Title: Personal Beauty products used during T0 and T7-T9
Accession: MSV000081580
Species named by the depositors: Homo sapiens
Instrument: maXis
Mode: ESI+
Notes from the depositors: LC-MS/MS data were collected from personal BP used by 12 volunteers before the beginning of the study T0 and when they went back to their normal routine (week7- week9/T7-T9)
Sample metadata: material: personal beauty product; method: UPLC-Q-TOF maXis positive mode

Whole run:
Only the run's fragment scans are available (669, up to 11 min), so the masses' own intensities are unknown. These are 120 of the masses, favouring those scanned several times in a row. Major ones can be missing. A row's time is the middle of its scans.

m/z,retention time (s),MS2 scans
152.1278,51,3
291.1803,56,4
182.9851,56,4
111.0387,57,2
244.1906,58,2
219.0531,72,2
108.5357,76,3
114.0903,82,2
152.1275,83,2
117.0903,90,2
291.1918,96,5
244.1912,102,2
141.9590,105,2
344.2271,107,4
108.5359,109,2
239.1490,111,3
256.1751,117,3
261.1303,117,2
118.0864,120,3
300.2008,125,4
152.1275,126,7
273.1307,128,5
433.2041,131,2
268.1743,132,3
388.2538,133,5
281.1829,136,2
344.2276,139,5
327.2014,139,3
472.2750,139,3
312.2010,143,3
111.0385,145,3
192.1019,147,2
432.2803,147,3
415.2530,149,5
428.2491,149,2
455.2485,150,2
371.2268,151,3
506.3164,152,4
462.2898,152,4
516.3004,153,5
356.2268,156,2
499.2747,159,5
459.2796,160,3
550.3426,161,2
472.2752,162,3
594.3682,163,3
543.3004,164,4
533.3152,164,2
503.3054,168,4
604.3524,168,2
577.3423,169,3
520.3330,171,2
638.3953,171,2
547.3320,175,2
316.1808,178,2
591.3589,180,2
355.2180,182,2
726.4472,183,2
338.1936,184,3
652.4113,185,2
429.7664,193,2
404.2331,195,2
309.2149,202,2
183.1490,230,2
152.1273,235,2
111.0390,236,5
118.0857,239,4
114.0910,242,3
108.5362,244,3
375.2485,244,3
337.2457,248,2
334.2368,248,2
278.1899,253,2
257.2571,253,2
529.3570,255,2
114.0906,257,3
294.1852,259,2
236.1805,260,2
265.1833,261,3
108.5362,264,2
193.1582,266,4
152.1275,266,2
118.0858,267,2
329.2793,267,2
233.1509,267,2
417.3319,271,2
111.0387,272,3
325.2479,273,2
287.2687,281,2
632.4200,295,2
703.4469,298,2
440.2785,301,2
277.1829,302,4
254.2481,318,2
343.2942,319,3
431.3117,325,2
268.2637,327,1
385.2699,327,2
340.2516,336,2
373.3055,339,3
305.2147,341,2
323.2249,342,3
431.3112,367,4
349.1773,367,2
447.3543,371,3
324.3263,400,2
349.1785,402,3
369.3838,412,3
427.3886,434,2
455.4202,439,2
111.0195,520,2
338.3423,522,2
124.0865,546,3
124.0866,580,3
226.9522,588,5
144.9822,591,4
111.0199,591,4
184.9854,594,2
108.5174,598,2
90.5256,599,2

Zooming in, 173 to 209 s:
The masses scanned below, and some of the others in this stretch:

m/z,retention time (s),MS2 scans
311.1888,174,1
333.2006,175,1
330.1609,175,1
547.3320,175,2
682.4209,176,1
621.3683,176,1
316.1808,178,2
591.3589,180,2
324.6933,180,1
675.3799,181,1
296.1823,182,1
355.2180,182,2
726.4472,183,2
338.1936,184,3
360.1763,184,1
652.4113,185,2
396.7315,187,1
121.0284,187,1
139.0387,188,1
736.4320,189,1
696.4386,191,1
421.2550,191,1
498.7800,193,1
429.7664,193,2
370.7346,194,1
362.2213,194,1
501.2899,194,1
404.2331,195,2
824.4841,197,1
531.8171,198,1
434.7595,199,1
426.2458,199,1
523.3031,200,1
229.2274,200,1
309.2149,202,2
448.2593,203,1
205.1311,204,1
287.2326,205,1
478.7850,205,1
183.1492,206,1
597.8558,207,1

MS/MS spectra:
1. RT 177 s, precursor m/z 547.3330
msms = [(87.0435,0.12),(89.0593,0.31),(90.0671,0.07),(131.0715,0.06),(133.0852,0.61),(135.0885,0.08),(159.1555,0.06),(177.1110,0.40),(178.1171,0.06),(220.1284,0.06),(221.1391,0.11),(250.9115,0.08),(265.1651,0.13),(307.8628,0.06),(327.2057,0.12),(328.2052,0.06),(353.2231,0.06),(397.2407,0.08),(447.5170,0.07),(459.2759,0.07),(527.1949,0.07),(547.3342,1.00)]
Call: Likely dodecaethylene glycol, OCCOCCOCCOCCOCCOCCOCCOCCOCCOCCOCCOCCO (C24H50O13, [M+H]+). Likely class: Organooxygen compounds.
Annotated peaks:
87.0435 C4H7O2+
89.0593 C4H9O2+ (*CCOCCO)
131.0715 C6H11O3+
133.0852 C6H13O3+ (*CCOCCOCCO)
177.1110 C8H17O4+ (*CCOCCOCCOCCO)
221.1391 C10H21O5+ (*CCOCCOCCOCCOCCO)
265.1651 C12H25O6+ (*CCOCCOCCOCCOCCOCCO)
397.2407 C18H37O9+ (*CCOCCOCCOCCOCCOCCOCCOCCOCCO)
459.2759 C20H43O11+ (*OCCOCCOCCOCCOCCOCCOCCOCCOCCOCCO)
547.3342 C24H51O13+ (precursor)
Chance of each structure for C24H50O13 [M+H]+:
dodecaethylene glycol, OCCOCCOCCOCCOCCOCCOCCOCCOCCOCCOCCOCCO 0.80
something else 0.20

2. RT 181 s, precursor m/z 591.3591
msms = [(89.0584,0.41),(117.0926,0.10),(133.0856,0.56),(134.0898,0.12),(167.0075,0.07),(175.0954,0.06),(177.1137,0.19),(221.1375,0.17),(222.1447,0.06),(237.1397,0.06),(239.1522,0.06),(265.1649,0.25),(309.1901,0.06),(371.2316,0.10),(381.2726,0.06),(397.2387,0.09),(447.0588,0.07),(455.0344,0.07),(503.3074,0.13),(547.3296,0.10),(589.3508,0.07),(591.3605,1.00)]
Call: Likely HO-PEG13-OH, OCCOCCOCCOCCOCCOCCOCCOCCOCCOCCOCCOCCOCCO (C26H54O14, [M+H]+). Likely class: Organooxygen compounds.
Annotated peaks:
89.0584 C4H9O2+ (*CCOCCO)
133.0856 C6H13O3+ (*CCOCCOCCO)
175.0954 C8H15O4+
221.1375 C10H21O5+ (*CCOCCOCCOCCOCCO)
265.1649 C12H25O6+ (*CCOCCOCCOCCOCCOCCO)
309.1901 C14H29O7+ (*CCOCCOCCOCCOCCOCCOCCO)
503.3074 C22H47O12+ (*OCCOCCOCCOCCOCCOCCOCCOCCOCCOCCOCCO)
547.3296 C24H51O13+ loss of C2H4O
591.3605 C26H55O14+ (precursor)
Chance of each structure for C26H54O14 [M+H]+:
HO-PEG13-OH, OCCOCCOCCOCCOCCOCCOCCOCCOCCOCCOCCOCCOCCO 0.85
something else 0.15

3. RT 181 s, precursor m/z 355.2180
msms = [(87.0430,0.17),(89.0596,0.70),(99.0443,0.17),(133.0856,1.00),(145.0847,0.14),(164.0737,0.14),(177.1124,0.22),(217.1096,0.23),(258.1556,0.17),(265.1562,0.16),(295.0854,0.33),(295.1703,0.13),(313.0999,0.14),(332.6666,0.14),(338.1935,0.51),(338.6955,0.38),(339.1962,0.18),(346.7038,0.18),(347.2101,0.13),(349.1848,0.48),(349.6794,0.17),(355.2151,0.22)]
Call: Small ions: 89.0596 C4H9O2+, 87.0430 C4H7O2+. Commonly read as 89.0596 (polyethylene glycol unit), though other structures fit.

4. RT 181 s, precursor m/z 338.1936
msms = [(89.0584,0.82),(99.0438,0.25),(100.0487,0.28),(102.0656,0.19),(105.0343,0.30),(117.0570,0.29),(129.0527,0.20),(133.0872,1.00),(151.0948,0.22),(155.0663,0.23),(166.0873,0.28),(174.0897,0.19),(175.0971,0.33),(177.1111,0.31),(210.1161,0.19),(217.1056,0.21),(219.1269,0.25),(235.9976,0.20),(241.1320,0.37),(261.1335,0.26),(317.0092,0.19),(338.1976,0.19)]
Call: Small ions: 89.0584 C4H9O2+. Commonly read as 89.0584 (polyethylene glycol unit), though other structures fit.

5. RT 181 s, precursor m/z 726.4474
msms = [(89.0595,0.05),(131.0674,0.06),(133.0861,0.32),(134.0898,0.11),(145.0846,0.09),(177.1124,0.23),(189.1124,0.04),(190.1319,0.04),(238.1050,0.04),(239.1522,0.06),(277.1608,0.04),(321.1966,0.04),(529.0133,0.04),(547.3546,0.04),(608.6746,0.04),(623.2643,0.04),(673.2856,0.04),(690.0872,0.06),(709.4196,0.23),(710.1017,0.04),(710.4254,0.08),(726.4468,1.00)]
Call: Losses from the precursor: NH3 to 709.4196. Small ions: 89.0595 C4H9O2+.

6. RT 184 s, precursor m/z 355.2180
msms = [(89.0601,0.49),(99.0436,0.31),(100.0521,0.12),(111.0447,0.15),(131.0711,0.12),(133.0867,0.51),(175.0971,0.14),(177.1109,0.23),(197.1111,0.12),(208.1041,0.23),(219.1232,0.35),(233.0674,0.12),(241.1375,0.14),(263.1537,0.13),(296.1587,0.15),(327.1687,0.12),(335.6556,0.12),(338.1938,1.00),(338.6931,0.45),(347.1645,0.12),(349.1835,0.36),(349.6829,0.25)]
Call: Ranked ion formulas (unconfirmed): C13H31N4O7+, score 0.31. Small ions: 89.0601 C4H9O2+. Commonly read as 89.0601 (polyethylene glycol unit), though other structures fit.

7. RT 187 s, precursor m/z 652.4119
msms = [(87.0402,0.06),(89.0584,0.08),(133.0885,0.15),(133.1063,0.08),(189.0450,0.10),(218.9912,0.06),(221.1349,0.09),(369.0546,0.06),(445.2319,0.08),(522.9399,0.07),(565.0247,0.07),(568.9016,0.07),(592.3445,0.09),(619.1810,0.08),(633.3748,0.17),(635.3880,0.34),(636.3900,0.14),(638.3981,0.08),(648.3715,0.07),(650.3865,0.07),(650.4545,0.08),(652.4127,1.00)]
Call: Composition C28H62NO15+; not identified further. A better scan would help confirm this.

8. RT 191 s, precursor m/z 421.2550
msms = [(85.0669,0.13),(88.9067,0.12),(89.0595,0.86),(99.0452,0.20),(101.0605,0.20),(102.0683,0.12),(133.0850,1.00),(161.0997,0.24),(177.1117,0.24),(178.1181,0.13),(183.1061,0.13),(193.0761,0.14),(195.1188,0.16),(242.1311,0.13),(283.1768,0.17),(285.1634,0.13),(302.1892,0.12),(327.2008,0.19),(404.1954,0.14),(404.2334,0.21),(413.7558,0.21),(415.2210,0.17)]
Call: Small ions: 101.0605 C5H9O2+, 99.0452 C5H7O2+, 89.0595 C4H9O2+. Commonly read as 89.0595 (polyethylene glycol unit), though other structures fit.

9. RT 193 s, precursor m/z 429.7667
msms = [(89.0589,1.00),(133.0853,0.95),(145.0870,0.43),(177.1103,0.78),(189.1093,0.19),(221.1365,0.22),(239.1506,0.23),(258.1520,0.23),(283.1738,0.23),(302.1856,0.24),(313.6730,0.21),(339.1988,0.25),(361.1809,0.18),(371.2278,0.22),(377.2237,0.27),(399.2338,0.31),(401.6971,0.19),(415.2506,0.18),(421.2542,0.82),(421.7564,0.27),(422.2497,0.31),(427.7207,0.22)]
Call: Small ions: 89.0589 C4H9O2+. Commonly read as 89.0589 (polyethylene glycol unit), though other structures fit.

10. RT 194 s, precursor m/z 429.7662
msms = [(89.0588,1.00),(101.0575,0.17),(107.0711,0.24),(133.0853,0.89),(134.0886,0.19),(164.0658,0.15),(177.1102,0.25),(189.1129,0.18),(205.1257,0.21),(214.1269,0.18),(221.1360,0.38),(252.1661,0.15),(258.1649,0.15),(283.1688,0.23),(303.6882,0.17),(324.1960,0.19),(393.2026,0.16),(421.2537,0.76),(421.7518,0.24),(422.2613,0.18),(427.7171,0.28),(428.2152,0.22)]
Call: Small ions: 89.0588 C4H9O2+. Commonly read as 89.0588 (polyethylene glycol unit), though other structures fit.

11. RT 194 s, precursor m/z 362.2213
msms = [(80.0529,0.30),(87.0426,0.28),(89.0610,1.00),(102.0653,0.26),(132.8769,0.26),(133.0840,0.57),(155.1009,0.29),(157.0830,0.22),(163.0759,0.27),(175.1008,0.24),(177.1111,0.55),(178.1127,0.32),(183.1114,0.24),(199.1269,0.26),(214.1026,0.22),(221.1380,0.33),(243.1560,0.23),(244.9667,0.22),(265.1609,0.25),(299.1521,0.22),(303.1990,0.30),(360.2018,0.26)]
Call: Small ions: 89.0610 C4H9O2+, 87.0426 C4H7O2+. Commonly read as 89.0610 (polyethylene glycol unit), though other structures fit.

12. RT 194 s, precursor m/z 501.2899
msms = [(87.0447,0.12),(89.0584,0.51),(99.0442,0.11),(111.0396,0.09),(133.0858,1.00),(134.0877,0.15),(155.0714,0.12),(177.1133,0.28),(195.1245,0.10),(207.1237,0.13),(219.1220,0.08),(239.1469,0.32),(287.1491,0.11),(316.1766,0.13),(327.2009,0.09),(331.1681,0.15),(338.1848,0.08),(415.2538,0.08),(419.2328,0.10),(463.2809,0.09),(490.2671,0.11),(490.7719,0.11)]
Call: Small ions: 89.0584 C4H9O2+, 87.0447 C4H7O2+. Commonly read as 89.0584 (polyethylene glycol unit), though other structures fit.

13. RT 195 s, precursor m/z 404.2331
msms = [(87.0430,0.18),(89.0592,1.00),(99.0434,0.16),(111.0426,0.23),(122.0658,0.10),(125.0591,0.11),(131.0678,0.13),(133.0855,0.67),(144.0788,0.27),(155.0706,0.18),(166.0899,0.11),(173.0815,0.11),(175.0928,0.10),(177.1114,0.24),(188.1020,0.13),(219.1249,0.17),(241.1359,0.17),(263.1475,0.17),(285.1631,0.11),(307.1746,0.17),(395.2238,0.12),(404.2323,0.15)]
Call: Small ions: 89.0592 C4H9O2+, 87.0430 C4H7O2+. Commonly read as 89.0592 (polyethylene glycol unit), though other structures fit.

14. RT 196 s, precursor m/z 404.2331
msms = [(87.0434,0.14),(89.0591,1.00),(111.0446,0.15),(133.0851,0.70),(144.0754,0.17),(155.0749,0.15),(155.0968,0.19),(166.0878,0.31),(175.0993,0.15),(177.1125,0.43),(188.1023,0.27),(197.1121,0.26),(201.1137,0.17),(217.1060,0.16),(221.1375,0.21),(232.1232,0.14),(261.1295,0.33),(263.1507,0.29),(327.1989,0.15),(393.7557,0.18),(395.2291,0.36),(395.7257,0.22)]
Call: Small ions: 144.0754 C5H10N3O2+, 89.0591 C4H9O2+, 87.0434 C4H7O2+. Commonly read as 89.0591 (polyethylene glycol unit), though other structures fit.

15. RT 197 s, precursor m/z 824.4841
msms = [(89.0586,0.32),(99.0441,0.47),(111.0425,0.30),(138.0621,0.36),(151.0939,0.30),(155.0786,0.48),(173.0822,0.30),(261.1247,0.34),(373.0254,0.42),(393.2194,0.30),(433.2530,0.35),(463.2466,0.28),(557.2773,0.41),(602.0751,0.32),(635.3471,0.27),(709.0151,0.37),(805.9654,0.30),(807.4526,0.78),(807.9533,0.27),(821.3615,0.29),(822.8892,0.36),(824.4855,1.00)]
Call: Losses from the precursor: NH3 to 807.4526. Small ions: 89.0586 C4H9O2+. Commonly read as 89.0586 (polyethylene glycol unit), though other structures fit.

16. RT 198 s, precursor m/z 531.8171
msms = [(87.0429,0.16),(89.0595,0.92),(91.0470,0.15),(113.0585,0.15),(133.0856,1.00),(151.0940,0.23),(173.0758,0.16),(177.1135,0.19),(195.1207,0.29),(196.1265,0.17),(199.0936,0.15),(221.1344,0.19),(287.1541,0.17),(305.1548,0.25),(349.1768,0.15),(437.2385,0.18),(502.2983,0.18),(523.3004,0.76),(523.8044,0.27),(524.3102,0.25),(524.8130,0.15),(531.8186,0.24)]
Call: Small ions: 89.0595 C4H9O2+, 87.0429 C4H7O2+. Commonly read as 89.0595 (polyethylene glycol unit), though other structures fit.

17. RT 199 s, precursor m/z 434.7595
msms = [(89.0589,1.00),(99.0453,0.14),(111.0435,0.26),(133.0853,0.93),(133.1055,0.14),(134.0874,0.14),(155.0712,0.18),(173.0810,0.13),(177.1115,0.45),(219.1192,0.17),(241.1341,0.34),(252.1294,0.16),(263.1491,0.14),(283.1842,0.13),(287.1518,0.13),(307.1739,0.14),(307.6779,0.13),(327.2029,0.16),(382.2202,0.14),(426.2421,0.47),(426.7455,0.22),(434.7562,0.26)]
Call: Small ions: 99.0453 C5H7O2+, 89.0589 C4H9O2+. Commonly read as 89.0589 (polyethylene glycol unit), though other structures fit.

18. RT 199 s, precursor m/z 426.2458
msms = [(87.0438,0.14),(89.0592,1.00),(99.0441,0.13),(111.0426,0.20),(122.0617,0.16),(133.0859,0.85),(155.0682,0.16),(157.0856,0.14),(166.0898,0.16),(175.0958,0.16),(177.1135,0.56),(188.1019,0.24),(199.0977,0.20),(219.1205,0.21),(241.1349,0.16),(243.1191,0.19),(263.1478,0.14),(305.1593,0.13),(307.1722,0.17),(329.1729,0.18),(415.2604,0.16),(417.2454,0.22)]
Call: Small ions: 89.0592 C4H9O2+, 87.0438 C4H7O2+. Commonly read as 89.0592 (polyethylene glycol unit), though other structures fit.

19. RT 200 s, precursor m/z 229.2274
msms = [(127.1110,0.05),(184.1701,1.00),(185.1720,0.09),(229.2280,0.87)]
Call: Likely N-[3-(dimethylamino)propyl]octanamide, CCCCCCCC(=O)NCCCN(C)C (C13H28N2O, [M+H]+). Likely class: Fatty Acyls.
Annotated peaks:
127.1110 C8H15O+ (*C(=O)CCCCCCC)
184.1701 C11H22NO+ loss of C2H7N
229.2280 C13H29N2O+ (precursor)
Chance of each structure for C13H28N2O [M+H]+:
N-[3-(dimethylamino)propyl]octanamide, CCCCCCCC(=O)NCCCN(C)C 0.78
something else 0.22

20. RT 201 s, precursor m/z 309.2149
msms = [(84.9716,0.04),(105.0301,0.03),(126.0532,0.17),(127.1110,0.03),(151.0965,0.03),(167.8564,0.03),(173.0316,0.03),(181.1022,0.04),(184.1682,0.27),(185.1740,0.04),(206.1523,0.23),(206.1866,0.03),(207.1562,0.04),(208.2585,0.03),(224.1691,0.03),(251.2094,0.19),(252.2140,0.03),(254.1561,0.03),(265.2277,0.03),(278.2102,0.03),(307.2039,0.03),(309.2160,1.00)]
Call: [M+Na]+ of C15H30N2O3; best candidate, uncertain: carboxymethyl-dimethyl-[3-(octanoylamino)propyl]azanium, CCCCCCCC(=O)NCCC[N+](C)(C)CC(=O)[O-]. Likely class: Carboxylic acids and derivatives.
Annotated peaks:
126.0532 C4H9NNaO2+
127.1110 C8H15O+
184.1682 C11H22NO+
206.1866 C12H25NNa+
309.2160 C15H30N2NaO3+ (precursor)
Chance of each structure for C15H30N2O3 [M+Na]+:
carboxymethyl-dimethyl-[3-(octanoylamino)propyl]azanium, CCCCCCCC(=O)NCCC[N+](C)(C)CC(=O)[O-] 0.67
something else 0.33

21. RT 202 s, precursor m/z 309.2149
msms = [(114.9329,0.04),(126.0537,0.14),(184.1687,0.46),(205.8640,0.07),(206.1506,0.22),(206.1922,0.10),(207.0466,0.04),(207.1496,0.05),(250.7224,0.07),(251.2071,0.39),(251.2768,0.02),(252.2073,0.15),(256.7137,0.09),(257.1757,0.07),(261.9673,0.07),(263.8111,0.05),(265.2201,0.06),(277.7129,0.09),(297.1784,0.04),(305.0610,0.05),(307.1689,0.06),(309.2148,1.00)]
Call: Likely carboxymethyl-dimethyl-[3-(octanoylamino)propyl]azanium, CCCCCCCC(=O)NCCC[N+](C)(C)CC(=O)[O-] (C15H30N2O3, [M+Na]+). This ion alone may not settle the call.
Annotated peaks:
184.1687 C11H22NO+ (*CCCNC(=O)CCCCCCC)
206.1506 C11H21NNaO+
207.1496 C12H19N2O+
251.2071 C13H28N2NaO+ (*[N+](C)(C)CCCNC(=O)CCCCCCC)
309.2148 C15H30N2NaO3+ (precursor)

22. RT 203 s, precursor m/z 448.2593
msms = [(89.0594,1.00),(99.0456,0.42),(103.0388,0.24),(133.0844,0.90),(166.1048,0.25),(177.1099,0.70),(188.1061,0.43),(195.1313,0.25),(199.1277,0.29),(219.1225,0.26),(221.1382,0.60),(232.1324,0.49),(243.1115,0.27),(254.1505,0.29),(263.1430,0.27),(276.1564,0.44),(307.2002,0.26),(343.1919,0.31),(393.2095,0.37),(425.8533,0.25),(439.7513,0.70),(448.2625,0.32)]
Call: Small ions: 103.0388 C4H7O3+, 89.0594 C4H9O2+. Commonly read as 89.0594 (polyethylene glycol unit), though other structures fit.

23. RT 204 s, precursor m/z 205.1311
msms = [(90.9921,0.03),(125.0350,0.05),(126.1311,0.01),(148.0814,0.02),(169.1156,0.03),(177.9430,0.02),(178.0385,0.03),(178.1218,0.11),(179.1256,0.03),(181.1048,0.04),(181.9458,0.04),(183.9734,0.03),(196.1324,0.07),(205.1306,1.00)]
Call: Tentative composition C10H18N2NaO+. A better scan would help confirm this.

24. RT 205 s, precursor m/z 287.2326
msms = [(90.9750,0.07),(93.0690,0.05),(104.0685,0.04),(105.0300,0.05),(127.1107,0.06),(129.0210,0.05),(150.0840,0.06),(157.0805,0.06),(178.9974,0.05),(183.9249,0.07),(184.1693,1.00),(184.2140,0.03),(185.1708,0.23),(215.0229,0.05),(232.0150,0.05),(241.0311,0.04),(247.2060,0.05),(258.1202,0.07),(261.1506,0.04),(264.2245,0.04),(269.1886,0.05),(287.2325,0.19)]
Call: Appears at about the same time as scan 21, and the two masses fit one molecule, C15H30N2O3, as [M+Na]+ there and [M+H]+ here. Likely carboxymethyl-dimethyl-[3-(octanoylamino)propyl]azanium, CCCCCCCC(=O)NCCC[N+](C)(C)CC(=O)[O-] (C15H30N2O3, [M+H]+). A better scan would help confirm this.
Annotated peaks:
93.0690 C7H9+
105.0300 C2H5N2O3+
127.1107 C8H15O+ (*C(=O)CCCCCCC)
184.1693 C11H22NO+ (*CCCNC(=O)CCCCCCC)
287.2325 C15H31N2O3+ (precursor)
Chance of each structure for C15H30N2O3 [M+H]+:
carboxymethyl-dimethyl-[3-(octanoylamino)propyl]azanium, CCCCCCCC(=O)NCCC[N+](C)(C)CC(=O)[O-] 0.77
something else 0.23

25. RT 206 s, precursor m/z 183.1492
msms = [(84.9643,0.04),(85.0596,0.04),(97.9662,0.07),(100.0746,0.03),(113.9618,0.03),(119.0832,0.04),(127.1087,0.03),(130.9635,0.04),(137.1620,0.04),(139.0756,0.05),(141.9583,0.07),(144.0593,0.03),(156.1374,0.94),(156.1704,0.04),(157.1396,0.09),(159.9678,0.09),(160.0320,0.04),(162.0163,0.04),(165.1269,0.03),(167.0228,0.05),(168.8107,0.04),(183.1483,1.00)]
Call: C10H19N2O+; most likely C10H18N2O as [M+H]+. No structure assigned. A better scan would help confirm this.
Annotated peaks:
156.1374 C9H18NO+ loss of HCN
183.1483 C10H19N2O+ (precursor)

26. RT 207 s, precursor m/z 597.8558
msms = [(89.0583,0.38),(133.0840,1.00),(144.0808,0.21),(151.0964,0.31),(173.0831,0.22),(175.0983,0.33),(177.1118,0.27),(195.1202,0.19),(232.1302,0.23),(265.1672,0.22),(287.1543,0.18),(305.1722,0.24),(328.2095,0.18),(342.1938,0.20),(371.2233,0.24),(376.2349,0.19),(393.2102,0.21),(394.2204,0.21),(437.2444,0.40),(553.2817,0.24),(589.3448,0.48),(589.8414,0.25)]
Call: Small ions: 144.0808 C10H10N+, 89.0583 C4H9O2+. Commonly read as 89.0583 (polyethylene glycol unit), though other structures fit.

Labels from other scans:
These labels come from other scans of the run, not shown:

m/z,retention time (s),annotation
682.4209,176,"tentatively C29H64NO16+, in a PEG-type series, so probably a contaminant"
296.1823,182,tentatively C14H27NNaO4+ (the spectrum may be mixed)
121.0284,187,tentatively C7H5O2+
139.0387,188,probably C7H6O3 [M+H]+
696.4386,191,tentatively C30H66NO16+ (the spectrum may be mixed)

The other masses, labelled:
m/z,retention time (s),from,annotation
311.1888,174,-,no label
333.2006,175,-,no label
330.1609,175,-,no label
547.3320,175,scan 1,"likely dodecaethylene glycol, C24H50O13 [M+H]+, usually a lab contaminant"
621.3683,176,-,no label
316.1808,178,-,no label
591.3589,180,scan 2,"likely HO-PEG13-OH, C26H54O14 [M+H]+, usually a lab contaminant"
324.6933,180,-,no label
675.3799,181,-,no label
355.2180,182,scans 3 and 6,no label
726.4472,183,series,"probably an ethoxylated polymer, one of a series 44.026 Da apart in neutral mass"
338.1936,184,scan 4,no label
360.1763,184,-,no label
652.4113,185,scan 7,probably C28H62NO15+
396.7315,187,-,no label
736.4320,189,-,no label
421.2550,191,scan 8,no label
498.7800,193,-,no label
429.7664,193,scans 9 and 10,no label
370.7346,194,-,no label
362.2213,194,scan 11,no label
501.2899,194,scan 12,no label
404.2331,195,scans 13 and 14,no label
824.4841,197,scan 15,no label
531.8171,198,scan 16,no label
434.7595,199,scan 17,no label
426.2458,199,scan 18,no label
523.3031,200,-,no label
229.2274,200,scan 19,"likely N-[3-(dimethylamino)propyl]octanamide, C13H28N2O [M+H]+, usually a lab contaminant"
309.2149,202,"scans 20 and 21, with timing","probably [M+Na]+ of the molecule that gives 287.2326 (C15H30N2O3), usually a lab contaminant"
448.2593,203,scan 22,no label
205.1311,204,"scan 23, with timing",probably [M+Na]+ of the molecule that gives 183.1492 (C10H18N2O)
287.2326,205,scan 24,"likely carboxymethyl-dimethyl-[3-(octanoylamino)propyl]azanium, C15H30N2O3 [M+H]+, usually a lab contaminant"
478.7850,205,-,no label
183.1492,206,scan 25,probably C10H18N2O [M+H]+
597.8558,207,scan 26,no label

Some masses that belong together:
- At 205 s, 2 masses probably come from one molecule, likely carboxymethyl-dimethyl-[3-(octanoylamino)propyl]azanium (C15H30N2O3), usually a lab contaminant: 287.2326 [M+H]+ and 309.2149 [M+Na]+.
- At 206 s, 2 masses probably come from one molecule, C10H18N2O: 183.1492 [M+H]+ and 205.1311 [M+Na]+.